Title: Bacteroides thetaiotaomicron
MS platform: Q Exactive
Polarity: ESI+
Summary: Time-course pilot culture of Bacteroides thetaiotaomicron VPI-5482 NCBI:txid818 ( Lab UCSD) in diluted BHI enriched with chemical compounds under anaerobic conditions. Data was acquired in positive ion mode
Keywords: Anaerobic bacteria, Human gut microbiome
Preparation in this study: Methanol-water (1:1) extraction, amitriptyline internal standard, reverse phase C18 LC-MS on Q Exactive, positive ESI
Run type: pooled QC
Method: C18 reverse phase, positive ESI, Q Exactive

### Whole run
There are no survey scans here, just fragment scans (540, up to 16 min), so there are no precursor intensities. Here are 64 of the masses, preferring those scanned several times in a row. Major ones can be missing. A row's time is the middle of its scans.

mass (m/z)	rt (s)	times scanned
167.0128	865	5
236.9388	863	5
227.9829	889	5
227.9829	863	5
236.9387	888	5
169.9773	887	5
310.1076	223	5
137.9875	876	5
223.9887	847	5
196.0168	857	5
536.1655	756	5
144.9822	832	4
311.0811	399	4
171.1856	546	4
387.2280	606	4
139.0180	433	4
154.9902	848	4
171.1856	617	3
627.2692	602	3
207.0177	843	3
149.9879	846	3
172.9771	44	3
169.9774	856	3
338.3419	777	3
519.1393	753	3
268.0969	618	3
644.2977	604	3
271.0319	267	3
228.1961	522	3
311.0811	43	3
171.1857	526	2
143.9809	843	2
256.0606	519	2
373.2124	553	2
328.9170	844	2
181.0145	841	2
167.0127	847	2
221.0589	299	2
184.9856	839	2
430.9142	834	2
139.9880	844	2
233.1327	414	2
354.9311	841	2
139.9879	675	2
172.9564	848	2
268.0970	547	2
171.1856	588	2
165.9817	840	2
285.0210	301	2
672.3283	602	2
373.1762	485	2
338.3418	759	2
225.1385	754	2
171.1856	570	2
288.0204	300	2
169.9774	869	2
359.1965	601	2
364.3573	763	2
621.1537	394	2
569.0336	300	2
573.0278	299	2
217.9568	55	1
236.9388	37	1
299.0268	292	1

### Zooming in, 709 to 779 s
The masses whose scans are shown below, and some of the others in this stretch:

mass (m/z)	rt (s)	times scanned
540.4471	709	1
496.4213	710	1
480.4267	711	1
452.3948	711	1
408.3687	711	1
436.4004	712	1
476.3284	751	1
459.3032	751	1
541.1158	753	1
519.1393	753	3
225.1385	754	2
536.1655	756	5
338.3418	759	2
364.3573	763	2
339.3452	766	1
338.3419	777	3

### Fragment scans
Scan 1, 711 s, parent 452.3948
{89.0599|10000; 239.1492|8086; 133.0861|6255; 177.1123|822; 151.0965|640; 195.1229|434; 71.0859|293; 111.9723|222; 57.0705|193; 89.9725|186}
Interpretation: [M+NH4]+ of C24H50O6; probably CCCCCCCCCCCCCCOCCOCCOCCOCCOCCO or a near isomer. Estimated probability 0.75. Class: Organooxygen compounds.
Peak assignments:
- 151.0965 C6H15O4+
- 195.1229 C8H19O5+
- 239.1492 C10H23O6+

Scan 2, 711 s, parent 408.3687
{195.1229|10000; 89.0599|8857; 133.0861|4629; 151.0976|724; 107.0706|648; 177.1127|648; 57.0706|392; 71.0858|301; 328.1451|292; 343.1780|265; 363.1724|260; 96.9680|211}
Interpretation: [M+NH4]+ of C22H46O5; a weak lead is 2-[2-[2-(2-tetradecoxyethoxy)ethoxy]ethoxy]ethanol, CCCCCCCCCCCCCCOCCOCCOCCOCCO or something close to it. Estimated probability 0.64.
Peak assignments:
- 107.0706 C4H11O3+
- 151.0976 C6H15O4+
- 195.1229 C8H19O5+

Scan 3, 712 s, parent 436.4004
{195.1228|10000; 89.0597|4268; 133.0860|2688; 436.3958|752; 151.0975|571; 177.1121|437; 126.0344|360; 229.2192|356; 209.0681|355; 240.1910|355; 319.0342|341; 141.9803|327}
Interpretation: [M+NH4]+ of C24H50O5; a weak lead is 2-[2-[2-(2-hexadecoxyethoxy)ethoxy]ethoxy]ethanol, CCCCCCCCCCCCCCCCOCCOCCOCCOCCO or something close to it. Estimated probability 0.52. Class: Organooxygen compounds.
Peak assignments:
- 151.0975 C6H15O4+
- 195.1228 C8H19O5+
- 436.3958 C24H54NO5+ precursor

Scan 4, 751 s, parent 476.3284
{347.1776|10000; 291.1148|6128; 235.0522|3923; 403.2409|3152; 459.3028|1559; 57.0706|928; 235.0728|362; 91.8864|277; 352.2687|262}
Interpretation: [M+NH4]+ of C28H43O3P; best candidate, uncertain: bis(2,4-ditert-butylphenyl) hydrogen phosphite, CC(C)(C)c1ccc(OP(O)Oc2ccc(C(C)(C)C)cc2C(C)(C)C)c(C(C)(C)C)c1. Estimated probability 0.57. Class: Benzene and substituted derivatives.
Peak assignments:
- 57.0706 C4H9+
- 235.0522 C12H12O3P+
- 291.1148 C16H20O3P+ loss of C12H27N
- 347.1776 C20H28O3P+ loss of C8H19N
- 403.2409 C24H36O3P+ loss of C4H11N
- 459.3028 C28H44O3P+ loss of NH3
Candidates for C28H43O3P [M+NH4]+, with the chance of each:
- bis(2,4-ditert-butylphenyl) hydrogen phosphite, CC(C)(C)c1ccc(OP(O)Oc2ccc(C(C)(C)C)cc2C(C)(C)C)c(C(C)(C)C)c1 0.57
- not listed 0.43

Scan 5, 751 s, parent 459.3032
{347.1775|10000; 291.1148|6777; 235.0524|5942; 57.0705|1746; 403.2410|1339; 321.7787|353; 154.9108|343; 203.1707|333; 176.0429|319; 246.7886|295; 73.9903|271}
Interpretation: Comes out with scan 4, and the two masses fit one molecule, C28H43O3P, as [M+NH4]+ there and [M+H]+ here. So this ion is probably C28H44O3P+.
Peak assignments:
- 57.0705 C4H9+
- 235.0524 C12H12O3P+
- 291.1148 C16H20O3P+ loss of C12H24
- 347.1775 C20H28O3P+ loss of C8H16
- 403.2410 C24H36O3P+ loss of C4H8
Candidates for C28H43O3P [M+H]+, with the chance of each:
- bis(2,4-ditert-butylphenyl) hydrogen phosphite, CC(C)(C)c1ccc(OP(O)Oc2ccc(C(C)(C)C)cc2C(C)(C)C)c(C(C)(C)C)c1 0.49
- bis(3,5-ditert-butylphenyl) hydrogen phosphite, CC(C)(C)c1cc(OP(O)Oc2cc(C(C)(C)C)cc(C(C)(C)C)c2)cc(C(C)(C)C)c1 0.03
- bis(3,4-ditert-butylphenyl) hydrogen phosphite, CC(C)(C)c1ccc(OP(O)Oc2ccc(C(C)(C)C)c(C(C)(C)C)c2)cc1C(C)(C)C 0.03
- not listed 0.45

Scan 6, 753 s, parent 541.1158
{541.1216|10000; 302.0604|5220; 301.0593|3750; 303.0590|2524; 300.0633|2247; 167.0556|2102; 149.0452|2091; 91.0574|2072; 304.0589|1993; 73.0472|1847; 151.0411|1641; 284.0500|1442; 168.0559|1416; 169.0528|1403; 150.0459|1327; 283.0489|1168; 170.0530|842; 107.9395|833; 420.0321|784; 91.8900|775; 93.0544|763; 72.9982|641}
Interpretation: Tentative formulas, best first: C26H20F3N4O4S+ 0.29.

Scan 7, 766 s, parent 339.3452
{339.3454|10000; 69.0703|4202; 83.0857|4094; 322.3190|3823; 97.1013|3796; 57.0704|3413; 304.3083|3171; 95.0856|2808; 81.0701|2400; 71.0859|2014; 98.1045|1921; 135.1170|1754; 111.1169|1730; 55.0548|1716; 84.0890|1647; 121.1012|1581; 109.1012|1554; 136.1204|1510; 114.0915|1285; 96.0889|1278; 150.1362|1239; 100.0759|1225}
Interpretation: Tentatively the lipid FA 22:1 amide (C22H43NO, [M+H]+). The selected precursor is its M+1 isotope peak. Estimated probability 0.56.

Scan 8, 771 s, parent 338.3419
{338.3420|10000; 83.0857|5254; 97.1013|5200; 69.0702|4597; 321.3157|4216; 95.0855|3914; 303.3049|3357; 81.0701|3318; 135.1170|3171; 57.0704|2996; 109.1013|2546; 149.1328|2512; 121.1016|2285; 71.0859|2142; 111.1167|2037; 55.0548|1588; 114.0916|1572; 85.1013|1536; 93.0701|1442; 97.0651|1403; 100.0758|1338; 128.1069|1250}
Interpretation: C22H44NO+; most likely C22H43NO as [M+H]+. No structure assigned. Estimated probability 0.95.
Peak assignments:
- 55.0548 C4H7+
- 57.0704 C4H9+
- 69.0702 C5H9+
- 71.0859 C5H11+
- 81.0701 C6H9+
- 83.0857 C6H11+
- 85.1013 C6H13+
- 93.0701 C7H9+
- 95.0855 C7H11+
- 97.0651 C6H9O+
- 97.1013 C7H13+
- 100.0758 C5H10NO+
- 109.1013 C8H13+
- 111.1167 C8H15+
- 114.0916 C6H12NO+
- 121.1016 C9H13+
- 128.1069 C7H14NO+
- 135.1170 C10H15+
- 149.1328 C11H17+
- 303.3049 C22H39+ loss of H2O + NH3
- 321.3157 C22H41O+ loss of NH3
- 338.3420 C22H44NO+ precursor

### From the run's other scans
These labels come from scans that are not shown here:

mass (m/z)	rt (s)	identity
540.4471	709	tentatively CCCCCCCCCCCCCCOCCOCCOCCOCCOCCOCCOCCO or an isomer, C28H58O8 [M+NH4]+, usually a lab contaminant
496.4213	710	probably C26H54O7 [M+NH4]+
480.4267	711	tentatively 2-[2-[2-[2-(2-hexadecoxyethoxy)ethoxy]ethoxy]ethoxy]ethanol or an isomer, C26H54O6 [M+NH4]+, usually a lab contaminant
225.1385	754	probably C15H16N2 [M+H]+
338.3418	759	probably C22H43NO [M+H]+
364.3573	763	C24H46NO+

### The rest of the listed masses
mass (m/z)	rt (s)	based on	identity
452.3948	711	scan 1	likely CCCCCCCCCCCCCCOCCOCCOCCOCCOCCO or an isomer, C24H50O6 [M+NH4]+, usually a lab contaminant
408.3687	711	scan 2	tentatively 2-[2-[2-(2-tetradecoxyethoxy)ethoxy]ethoxy]ethanol or an isomer, C22H46O5 [M+NH4]+, usually a lab contaminant
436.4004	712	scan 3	tentatively 2-[2-[2-(2-hexadecoxyethoxy)ethoxy]ethoxy]ethanol or an isomer, C24H50O5 [M+NH4]+, usually a lab contaminant
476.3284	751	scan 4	tentatively bis(2,4-ditert-butylphenyl) hydrogen phosphite, C28H43O3P [M+NH4]+, usually a lab contaminant
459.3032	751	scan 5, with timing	probably [M+H]+ of the molecule that gives 476.3284 (C28H43O3P), usually a lab contaminant
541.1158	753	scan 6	unknown
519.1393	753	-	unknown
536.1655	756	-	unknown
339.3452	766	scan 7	perhaps an isotope peak of C22H44NO+
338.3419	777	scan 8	probably C22H43NO [M+H]+

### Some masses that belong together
- At 751 s, 2 masses probably come from one molecule, tentatively bis(2,4-ditert-butylphenyl) hydrogen phosphite (C28H43O3P), usually a lab contaminant: 476.3284 [M+NH4]+ and 459.3032 [M+H]+.